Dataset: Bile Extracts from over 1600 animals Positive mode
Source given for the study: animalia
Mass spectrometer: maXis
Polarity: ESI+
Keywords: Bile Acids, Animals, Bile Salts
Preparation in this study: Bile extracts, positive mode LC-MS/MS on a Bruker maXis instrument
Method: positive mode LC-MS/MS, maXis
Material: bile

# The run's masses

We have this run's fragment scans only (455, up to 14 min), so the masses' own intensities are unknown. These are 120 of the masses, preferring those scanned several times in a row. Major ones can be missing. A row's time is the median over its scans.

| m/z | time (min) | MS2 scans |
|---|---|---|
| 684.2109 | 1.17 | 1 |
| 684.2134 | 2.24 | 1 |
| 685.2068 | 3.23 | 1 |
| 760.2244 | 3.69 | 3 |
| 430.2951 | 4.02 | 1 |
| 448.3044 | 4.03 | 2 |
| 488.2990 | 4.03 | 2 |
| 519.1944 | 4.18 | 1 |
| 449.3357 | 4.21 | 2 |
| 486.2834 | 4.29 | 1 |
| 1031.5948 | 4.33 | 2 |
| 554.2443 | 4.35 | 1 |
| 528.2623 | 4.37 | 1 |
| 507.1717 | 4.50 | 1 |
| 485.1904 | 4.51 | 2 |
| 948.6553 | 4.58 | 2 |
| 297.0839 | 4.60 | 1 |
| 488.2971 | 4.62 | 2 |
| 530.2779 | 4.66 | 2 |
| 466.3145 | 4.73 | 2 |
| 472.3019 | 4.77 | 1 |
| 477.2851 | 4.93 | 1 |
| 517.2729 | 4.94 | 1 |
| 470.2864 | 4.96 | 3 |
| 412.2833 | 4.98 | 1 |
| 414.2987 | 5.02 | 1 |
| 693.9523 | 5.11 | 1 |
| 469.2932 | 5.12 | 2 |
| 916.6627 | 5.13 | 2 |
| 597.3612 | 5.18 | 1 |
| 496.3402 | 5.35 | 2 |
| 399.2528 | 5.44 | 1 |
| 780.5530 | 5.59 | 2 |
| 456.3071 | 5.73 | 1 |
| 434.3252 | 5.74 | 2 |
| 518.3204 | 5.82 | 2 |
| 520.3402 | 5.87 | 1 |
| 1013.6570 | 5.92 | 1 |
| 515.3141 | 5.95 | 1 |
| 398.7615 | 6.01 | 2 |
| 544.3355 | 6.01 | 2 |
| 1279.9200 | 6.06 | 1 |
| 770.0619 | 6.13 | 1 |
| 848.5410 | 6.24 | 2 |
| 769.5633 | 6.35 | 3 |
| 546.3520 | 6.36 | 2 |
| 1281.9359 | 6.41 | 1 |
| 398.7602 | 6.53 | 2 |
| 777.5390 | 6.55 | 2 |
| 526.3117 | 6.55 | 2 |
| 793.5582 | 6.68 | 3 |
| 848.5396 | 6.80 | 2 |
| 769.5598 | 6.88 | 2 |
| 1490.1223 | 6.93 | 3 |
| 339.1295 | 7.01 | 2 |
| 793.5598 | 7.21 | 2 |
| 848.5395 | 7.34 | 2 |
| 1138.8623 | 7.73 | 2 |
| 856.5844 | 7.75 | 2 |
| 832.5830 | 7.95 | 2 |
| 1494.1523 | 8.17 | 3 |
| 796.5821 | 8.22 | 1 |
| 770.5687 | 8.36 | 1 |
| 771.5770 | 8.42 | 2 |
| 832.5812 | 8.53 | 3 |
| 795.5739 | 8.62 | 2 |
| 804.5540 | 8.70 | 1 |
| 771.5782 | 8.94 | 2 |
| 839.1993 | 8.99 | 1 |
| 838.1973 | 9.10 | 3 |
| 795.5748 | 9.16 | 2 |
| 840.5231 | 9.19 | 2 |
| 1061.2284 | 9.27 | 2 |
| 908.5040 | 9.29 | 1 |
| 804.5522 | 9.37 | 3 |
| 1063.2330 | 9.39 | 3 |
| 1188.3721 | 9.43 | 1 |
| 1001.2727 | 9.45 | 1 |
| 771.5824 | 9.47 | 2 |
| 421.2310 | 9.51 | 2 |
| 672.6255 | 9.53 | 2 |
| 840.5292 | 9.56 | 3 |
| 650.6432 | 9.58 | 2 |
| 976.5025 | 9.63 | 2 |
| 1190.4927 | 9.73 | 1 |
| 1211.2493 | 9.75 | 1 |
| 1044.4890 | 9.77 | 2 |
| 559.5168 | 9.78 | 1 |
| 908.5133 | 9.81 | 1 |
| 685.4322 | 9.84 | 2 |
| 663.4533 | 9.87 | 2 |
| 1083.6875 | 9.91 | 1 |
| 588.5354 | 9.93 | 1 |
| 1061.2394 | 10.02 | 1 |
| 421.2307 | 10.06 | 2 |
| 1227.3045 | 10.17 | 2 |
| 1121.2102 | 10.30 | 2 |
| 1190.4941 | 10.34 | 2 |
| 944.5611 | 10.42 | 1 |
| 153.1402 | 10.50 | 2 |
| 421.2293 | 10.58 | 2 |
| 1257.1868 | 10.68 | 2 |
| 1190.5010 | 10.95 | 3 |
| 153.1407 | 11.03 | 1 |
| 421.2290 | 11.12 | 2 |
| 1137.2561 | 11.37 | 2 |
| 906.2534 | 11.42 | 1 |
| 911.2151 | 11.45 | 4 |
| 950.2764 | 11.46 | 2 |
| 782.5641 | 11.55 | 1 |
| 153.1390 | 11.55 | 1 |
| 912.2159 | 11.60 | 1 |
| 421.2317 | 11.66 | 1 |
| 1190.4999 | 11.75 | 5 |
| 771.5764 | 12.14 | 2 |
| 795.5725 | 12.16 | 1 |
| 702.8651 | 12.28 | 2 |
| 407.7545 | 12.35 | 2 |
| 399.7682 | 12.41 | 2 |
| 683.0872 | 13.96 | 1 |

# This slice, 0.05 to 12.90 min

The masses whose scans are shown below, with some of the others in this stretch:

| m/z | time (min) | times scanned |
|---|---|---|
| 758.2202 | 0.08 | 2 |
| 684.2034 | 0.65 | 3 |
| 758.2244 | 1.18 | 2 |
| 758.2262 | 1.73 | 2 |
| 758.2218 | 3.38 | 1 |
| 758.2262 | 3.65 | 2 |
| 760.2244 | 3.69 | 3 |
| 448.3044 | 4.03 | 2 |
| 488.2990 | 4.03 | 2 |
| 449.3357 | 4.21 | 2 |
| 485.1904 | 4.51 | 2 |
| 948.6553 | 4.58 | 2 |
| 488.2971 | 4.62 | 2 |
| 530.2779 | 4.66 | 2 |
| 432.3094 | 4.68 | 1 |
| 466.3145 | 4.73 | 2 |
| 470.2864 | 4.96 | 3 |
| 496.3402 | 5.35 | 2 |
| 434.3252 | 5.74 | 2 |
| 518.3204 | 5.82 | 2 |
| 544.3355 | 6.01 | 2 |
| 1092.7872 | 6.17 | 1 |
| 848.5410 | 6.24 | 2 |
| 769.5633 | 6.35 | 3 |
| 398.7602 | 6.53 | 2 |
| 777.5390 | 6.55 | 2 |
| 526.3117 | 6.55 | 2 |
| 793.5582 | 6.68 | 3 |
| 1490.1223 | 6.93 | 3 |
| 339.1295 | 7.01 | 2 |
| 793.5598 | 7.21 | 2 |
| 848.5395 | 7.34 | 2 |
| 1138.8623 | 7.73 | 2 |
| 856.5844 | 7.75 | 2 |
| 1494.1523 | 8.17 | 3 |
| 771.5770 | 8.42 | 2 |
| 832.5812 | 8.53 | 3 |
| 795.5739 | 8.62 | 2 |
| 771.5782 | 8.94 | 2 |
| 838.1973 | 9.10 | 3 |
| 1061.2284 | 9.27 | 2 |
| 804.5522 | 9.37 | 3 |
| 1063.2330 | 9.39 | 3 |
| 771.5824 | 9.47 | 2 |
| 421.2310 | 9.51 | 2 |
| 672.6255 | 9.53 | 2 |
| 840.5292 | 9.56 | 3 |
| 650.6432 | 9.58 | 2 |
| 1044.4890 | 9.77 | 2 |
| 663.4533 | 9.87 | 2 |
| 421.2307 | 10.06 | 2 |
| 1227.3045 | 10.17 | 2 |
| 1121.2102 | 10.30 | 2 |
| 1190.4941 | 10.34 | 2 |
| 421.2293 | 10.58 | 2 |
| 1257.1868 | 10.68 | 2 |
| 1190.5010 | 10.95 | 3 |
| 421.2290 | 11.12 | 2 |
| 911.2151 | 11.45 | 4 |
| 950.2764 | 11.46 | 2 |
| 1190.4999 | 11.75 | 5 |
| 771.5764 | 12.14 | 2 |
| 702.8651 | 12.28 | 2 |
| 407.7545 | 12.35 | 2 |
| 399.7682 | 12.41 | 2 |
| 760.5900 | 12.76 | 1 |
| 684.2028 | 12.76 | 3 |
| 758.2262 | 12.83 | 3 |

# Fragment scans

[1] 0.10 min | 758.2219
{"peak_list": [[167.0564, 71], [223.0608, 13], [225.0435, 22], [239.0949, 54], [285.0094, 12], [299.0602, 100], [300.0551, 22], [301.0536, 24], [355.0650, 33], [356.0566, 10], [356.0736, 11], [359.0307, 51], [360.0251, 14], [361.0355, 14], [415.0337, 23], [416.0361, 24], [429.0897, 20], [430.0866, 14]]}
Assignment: Reads as siloxane background ion.

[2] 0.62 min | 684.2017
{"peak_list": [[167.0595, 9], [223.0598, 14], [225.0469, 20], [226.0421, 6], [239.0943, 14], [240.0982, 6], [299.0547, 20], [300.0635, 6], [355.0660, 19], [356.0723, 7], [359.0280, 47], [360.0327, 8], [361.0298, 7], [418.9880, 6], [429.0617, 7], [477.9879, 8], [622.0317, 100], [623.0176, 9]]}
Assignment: Reads as siloxane background ion. This scan alone may not settle the call.

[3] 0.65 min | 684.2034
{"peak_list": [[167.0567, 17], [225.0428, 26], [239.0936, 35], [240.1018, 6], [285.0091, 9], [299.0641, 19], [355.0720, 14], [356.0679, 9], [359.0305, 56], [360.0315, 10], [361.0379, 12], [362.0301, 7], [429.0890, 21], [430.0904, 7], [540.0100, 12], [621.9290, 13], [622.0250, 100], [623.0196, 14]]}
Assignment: Reads as siloxane background ion. This scan alone may not settle the call.

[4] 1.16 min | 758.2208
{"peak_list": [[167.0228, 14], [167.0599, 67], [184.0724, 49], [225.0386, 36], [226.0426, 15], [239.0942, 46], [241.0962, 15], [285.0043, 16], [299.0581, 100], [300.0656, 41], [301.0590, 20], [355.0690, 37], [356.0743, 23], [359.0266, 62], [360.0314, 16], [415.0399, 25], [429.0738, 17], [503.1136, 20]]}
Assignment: Reads as siloxane background ion.

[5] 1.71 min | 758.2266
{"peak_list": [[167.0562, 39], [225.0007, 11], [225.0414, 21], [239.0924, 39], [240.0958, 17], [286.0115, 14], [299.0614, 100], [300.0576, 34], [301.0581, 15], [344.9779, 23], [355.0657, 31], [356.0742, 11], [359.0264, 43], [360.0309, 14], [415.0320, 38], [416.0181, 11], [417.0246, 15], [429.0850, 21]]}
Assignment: Reads as siloxane background ion.

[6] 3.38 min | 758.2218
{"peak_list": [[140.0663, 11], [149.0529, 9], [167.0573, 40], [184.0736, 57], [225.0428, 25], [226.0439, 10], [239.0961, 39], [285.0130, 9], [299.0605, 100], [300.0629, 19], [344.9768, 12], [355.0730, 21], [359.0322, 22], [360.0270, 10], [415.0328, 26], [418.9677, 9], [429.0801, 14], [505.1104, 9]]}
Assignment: Reads as siloxane background ion.

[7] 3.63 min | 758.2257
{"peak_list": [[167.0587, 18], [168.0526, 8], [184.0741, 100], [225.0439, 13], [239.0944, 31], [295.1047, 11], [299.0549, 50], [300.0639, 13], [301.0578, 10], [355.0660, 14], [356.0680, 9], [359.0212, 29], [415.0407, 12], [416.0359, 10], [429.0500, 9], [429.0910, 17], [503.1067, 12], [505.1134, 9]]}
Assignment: Reads as siloxane background ion.

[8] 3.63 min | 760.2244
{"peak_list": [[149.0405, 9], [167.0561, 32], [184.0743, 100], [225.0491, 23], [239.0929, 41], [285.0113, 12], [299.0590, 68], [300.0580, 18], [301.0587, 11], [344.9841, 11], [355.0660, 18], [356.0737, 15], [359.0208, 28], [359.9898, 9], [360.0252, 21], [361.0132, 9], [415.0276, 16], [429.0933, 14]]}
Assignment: Reads as siloxane background ion.

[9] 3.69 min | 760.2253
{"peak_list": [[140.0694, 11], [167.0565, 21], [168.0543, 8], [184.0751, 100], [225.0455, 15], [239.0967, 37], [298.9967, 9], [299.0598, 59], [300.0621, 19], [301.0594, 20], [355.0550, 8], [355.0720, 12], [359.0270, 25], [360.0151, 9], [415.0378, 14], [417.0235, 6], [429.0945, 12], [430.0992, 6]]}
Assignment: Reads as siloxane background ion.

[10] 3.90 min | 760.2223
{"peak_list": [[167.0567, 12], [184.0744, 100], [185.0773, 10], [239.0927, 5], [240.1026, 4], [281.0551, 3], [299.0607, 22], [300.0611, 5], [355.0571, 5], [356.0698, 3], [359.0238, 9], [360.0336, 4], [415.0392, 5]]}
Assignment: Reads as siloxane background ion.

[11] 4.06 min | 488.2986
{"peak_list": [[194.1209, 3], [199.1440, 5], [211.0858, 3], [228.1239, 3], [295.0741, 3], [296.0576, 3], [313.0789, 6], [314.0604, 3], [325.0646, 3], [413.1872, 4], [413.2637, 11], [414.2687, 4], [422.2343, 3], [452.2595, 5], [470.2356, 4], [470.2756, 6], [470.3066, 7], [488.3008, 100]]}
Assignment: Ion formula C26H43NNaO6+; adduct and structure open. This scan alone may not settle the call.

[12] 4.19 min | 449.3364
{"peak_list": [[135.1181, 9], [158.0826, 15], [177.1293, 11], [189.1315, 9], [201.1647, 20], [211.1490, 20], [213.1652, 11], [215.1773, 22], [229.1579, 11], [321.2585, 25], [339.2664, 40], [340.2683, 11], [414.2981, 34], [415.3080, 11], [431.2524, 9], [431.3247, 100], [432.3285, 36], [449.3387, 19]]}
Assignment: C26H45N2O4+; most likely C26H44N2O4 as [M+H]+. No structure assigned. Likely class: Steroids and steroid derivatives.
Assigned peaks:
  449.3387: precursor
  431.3247: C26H43N2O3+ (H2O lost)
  415.3080: C26H41NO3+•
  414.2981: C26H40NO3+ (H2O + NH3 lost)
  339.2664: C24H35O+
  321.2585: C24H33+
  229.1579: C16H21O+
  211.1490: C16H19+
  201.1647: C15H21+
  158.0826: C10H10N2+•
Ranked candidates for C26H44N2O4 [M+H]+:
  CC(CCC(=O)NCC(=O)O)C1CCC2C3CCC4CC(N)CCC4(C)C3CC(O)C12C (in silico) 0.10
  CC(CCC(=O)NCC(=O)O)C1CCC2C3C(O)CC4CC(N)CCC4(C)C3CCC12C (in silico) 0.08
  something else 0.82

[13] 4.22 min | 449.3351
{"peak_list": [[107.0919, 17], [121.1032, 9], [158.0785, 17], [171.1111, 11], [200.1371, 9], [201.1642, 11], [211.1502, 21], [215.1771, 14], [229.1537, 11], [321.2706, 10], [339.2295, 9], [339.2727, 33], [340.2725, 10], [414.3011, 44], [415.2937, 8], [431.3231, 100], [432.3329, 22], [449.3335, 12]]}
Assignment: Ion formula probably C26H45N2O4+.
Assigned peaks:
  449.3335: precursor
  432.3329: C26H44N2O3+•
  431.3231: C26H43N2O3+ (H2O lost)
  415.2937: C25H39N2O3+
  414.3011: C26H40NO3+ (H2O + NH3 lost)
  229.1537: C11H21N2O3+
  201.1642: C15H21+

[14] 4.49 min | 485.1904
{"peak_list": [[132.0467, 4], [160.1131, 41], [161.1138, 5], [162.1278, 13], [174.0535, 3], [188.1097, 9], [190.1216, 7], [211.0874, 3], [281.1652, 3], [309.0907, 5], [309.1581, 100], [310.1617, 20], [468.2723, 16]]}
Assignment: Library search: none. No confident formula. Mass differences fit C6H8O6 to 309.1581. Fragments with one fitting formula: 162.1278 C11H16N+.

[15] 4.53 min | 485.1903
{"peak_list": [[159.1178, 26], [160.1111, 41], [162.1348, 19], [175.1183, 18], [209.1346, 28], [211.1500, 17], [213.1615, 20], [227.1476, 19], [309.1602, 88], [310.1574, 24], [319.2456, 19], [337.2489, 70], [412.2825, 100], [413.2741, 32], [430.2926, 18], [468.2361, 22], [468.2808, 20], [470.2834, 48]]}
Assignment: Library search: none. No confident formula. Mass differences fit C6H8O6 to 309.1602. Fragments with one fitting formula: 160.1111 C11H14N+.

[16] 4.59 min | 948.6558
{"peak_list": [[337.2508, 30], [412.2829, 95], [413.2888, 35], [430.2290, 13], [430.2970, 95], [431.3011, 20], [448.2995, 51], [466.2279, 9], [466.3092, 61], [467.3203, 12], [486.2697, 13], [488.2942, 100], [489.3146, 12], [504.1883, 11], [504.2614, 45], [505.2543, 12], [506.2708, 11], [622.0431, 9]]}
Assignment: Ion formula probably C52H90N3O12+. Another ion of the same compound would help confirm this.
Assigned peaks:
  486.2697: C24H40NO9+
  467.3203: C23H47O9+
  412.2829: C26H38NO3+
  337.2508: C24H33O+

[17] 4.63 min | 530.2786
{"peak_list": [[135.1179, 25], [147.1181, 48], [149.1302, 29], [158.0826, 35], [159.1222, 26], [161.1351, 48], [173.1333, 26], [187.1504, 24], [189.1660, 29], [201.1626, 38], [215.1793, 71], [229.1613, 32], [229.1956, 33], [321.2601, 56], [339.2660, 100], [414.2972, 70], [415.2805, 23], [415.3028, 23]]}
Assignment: Tentatively glycodeoxycholic acid 3-sulfate, CC(CCC(=O)NCC(=O)O)C1CCC2C3CCC4CC(OS(=O)(=O)O)CCC4(C)C3CC(O)C12C (C26H43NO8S, [M+H]+). Likely class: Steroids and steroid derivatives.
Assigned peaks:
  339.2660: C24H35O+
  321.2601: C21H37S+
  229.1956: C17H25+
  229.1613: C13H25OS+
  215.1793: C16H23+
  201.1626: C15H21+
  189.1660: C11H25S+
  187.1504: C11H23S+
  173.1333: C13H17+
  161.1351: C9H21S+
Ranked candidates for C26H43NO8S [M+H]+:
  glycodeoxycholic acid 3-sulfate, CC(CCC(=O)NCC(=O)O)C1CCC2C3CCC4CC(OS(=O)(=O)O)CCC4(C)C3CC(O)C12C 0.53
  CC(CCC(=O)NCC(=O)O)C1CCC2C3C(O)CC4CC(OS(=O)(=O)O)CCC4(C)C3CCC12C 0.09
  glycochenodeoxycholic acid 7-sulfate, CC(CCC(=O)NCC(=O)O)C1CCC2C3C(OS(=O)(=O)O)CC4CC(O)CCC4(C)C3CCC12C 0.05
  something else 0.33

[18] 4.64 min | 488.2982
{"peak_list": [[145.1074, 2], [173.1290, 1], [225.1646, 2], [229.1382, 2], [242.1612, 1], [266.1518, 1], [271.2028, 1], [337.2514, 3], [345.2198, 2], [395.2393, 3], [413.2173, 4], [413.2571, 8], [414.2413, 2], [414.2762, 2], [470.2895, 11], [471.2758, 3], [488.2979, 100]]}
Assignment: [M+Na]+ of C26H43NO6; probably glycocholic acid, CC(CCC(=O)NCC(=O)O)C1CCC2C3C(O)CC4CC(O)CCC4(C)C3CC(O)C12C or a near isomer. Likely class: Steroids and steroid derivatives. This scan alone may not settle the call.
Assigned peaks:
  488.2979: precursor
  470.2895: C26H41NNaO5+ (H2O lost)
  395.2393: C20H36NaO6+ (C6H7N lost)
  271.2028: C17H28NaO+
  225.1646: C17H21+
Ranked candidates for C26H43NO6 [M+Na]+:
  glycocholic acid, CC(CCC(=O)NCC(=O)O)C1CCC2C3C(O)CC4CC(O)CCC4(C)C3CC(O)C12C 0.27
  CC(CCC(=O)NCC(=O)O)C1CCC2C3(O)CCC4CC(O)CCC4(C)C3CC(O)C12C 0.08
  CC(CCC(=O)NCC(=O)O)C1CCC2C3CC(O)C4CC(O)CCC4(C)C3CC(O)C12C 0.05
  something else 0.60

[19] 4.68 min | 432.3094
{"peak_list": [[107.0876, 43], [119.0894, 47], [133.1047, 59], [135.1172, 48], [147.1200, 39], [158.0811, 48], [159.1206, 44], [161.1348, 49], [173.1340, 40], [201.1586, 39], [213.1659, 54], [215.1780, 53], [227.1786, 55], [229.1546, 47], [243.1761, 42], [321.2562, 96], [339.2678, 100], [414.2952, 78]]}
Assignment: Ion formula C26H42NO4+; adduct and structure open. Some main peaks are unassigned, so the spectrum may be mixed.

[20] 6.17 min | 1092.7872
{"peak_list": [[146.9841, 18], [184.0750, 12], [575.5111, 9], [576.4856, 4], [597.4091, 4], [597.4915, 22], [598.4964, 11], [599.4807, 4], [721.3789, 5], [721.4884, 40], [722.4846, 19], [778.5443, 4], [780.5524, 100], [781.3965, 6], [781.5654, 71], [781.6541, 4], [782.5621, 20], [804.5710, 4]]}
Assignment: Likely the lipid PC O-19:0 (C27H56NO7P, [2M+NH4]+). Another ion of the same compound would help confirm this.

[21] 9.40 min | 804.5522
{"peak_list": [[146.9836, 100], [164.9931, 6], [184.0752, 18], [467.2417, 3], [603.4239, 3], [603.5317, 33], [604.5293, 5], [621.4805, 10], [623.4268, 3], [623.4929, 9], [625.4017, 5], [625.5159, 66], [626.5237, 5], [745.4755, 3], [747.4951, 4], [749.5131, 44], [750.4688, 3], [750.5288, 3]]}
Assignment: Ion formula probably C44H80NNaO8P+. Likely class: Glycerophospholipids.
Assigned peaks:
  184.0752: C12H10NO+
  164.9931: C2H7NaO5P+

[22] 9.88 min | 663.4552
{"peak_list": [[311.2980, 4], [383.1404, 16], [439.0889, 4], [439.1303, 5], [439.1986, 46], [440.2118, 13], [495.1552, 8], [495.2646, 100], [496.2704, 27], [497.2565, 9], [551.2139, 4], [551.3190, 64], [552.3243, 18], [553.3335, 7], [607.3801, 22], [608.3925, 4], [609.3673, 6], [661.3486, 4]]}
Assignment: Ion formula C42H64O4P+; adduct and structure open. This scan alone may not settle the call.

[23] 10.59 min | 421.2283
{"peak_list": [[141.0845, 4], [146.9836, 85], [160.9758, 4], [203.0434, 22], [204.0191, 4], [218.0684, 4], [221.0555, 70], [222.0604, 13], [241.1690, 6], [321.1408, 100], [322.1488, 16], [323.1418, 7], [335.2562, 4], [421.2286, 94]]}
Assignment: C18H39NaO7P+; most likely C18H39O7P as [M+Na]+. No structure assigned. Likely class: Organic phosphoric acids and derivatives.
Assigned peaks:
  421.2286: precursor
  203.0434: C6H13NaO4P+
Ranked candidates for C18H39O7P [M+Na]+:
  Tri(butoxyethyl)phosphate, CCCCOCCOP(=O)(OCCOCCCC)OCCOCCCC 0.17
  something else 0.83

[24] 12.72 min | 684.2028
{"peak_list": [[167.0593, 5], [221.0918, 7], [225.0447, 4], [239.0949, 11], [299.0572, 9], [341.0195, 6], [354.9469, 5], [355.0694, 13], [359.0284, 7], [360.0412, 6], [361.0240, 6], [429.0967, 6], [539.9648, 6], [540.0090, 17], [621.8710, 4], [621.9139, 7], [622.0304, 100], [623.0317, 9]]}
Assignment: Reads as siloxane background ion. This scan alone may not settle the call.

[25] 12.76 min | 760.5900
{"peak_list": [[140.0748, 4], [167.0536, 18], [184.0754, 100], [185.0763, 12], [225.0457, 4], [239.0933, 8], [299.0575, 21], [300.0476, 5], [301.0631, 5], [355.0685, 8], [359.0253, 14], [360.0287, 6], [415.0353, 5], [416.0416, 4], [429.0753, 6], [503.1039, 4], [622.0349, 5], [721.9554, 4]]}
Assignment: C42H83NO8P+; most likely C42H82NO8P as [M+H]+. No structure assigned. Likely class: Glycerophospholipids.
Assigned peaks:
  184.0754: C12H10NO+

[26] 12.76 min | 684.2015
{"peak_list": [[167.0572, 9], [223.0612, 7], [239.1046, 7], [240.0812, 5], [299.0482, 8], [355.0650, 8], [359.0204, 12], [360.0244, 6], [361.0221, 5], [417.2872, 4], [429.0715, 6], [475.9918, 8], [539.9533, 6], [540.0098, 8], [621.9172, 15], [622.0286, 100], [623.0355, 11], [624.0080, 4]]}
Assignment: Reads as siloxane background ion. This scan alone may not settle the call.

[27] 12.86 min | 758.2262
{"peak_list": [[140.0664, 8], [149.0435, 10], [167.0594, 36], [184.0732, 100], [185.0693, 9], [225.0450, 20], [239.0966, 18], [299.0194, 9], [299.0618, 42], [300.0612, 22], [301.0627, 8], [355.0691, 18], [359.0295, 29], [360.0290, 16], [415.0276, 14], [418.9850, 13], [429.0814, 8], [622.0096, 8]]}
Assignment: Reads as siloxane background ion.

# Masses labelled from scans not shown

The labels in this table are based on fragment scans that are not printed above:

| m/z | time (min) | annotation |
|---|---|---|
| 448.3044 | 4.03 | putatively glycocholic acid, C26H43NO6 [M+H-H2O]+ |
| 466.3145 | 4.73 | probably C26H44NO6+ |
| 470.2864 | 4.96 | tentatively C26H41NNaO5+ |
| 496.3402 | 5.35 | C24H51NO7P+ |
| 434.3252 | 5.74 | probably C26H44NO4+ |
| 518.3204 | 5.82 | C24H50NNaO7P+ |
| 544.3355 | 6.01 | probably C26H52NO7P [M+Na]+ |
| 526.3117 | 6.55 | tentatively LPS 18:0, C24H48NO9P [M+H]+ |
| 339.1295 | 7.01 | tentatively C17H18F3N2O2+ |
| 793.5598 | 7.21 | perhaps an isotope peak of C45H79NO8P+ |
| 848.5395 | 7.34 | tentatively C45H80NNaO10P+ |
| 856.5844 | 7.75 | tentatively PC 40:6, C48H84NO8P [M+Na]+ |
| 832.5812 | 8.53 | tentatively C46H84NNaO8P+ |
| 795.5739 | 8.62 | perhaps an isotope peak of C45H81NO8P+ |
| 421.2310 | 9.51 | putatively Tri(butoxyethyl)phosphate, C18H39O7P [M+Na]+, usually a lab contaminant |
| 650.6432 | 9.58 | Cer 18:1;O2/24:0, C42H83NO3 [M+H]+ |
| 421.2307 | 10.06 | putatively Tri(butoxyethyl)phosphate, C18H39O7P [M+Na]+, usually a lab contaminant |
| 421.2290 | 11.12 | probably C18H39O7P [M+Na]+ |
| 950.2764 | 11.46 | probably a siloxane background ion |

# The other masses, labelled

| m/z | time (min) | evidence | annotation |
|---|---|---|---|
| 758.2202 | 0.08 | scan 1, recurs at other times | probably a siloxane background ion (perhaps background, or a peak's tail) |
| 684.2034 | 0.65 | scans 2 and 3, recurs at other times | probably a siloxane background ion (perhaps background, or a peak's tail) |
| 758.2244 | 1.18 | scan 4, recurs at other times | probably a siloxane background ion (perhaps background, or a peak's tail) |
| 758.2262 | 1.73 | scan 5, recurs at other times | probably a siloxane background ion (perhaps background, or a peak's tail) |
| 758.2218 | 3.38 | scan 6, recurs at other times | probably a siloxane background ion (perhaps background, or a peak's tail) |
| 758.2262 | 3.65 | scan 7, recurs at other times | probably a siloxane background ion (perhaps background, or a peak's tail) |
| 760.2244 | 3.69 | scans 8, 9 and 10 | probably a siloxane background ion |
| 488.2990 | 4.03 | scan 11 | probably C26H43NNaO6+ |
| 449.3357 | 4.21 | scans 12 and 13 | probably C26H44N2O4 [M+H]+ |
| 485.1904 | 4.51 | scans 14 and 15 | unlabelled |
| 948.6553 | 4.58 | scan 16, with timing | probably [2M+NH4]+ of the molecule that gives 488.2971 (likely glycocholic acid or an isomer) |
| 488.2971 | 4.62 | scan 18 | likely glycocholic acid or an isomer, C26H43NO6 [M+Na]+ |
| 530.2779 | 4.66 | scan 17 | tentatively glycodeoxycholic acid 3-sulfate, C26H43NO8S [M+H]+ |
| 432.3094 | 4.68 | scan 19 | probably C26H42NO4+ (the spectrum may be mixed) |
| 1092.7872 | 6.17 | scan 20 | likely PC O-19:0, C27H56NO7P [2M+NH4]+ |
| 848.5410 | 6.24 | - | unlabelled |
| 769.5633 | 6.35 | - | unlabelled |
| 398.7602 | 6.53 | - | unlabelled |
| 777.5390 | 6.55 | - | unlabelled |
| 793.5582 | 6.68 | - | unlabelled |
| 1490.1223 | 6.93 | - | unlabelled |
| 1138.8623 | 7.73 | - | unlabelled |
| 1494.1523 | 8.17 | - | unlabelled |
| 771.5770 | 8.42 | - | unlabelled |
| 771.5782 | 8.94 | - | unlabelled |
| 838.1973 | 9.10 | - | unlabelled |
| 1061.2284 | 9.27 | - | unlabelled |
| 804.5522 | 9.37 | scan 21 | tentatively C44H80NNaO8P+ |
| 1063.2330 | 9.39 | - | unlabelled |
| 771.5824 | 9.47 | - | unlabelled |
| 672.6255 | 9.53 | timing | probably [M+Na]+ of the molecule that gives 650.6432 (Cer 18:1;O2/24:0) |
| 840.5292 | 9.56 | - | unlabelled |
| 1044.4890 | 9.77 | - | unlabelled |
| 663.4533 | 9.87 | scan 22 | probably C42H64O4P+ |
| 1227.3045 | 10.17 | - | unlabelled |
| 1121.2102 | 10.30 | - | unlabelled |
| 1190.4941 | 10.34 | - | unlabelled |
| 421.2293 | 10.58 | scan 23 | probably C18H39O7P [M+Na]+ |
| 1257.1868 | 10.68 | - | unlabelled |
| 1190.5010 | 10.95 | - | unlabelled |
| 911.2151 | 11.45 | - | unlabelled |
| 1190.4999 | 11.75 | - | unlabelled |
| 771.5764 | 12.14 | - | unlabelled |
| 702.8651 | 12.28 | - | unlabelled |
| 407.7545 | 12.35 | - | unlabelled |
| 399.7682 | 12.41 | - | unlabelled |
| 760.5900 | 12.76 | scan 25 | probably C42H82NO8P [M+H]+ |
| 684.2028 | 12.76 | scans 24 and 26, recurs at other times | probably a siloxane background ion (perhaps background, or a peak's tail) |
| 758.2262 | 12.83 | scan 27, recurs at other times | probably a siloxane background ion (perhaps background, or a peak's tail) |

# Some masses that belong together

- At 4.62 min, 2 masses probably come from one molecule, likely glycocholic acid or an isomer (C26H43NO6): 488.2971 [M+Na]+ and 948.6553 [2M+NH4]+.
- At 9.58 min, 2 masses probably come from one molecule, Cer 18:1;O2/24:0 (C42H83NO3): 650.6432 [M+H]+ and 672.6255 [M+Na]+.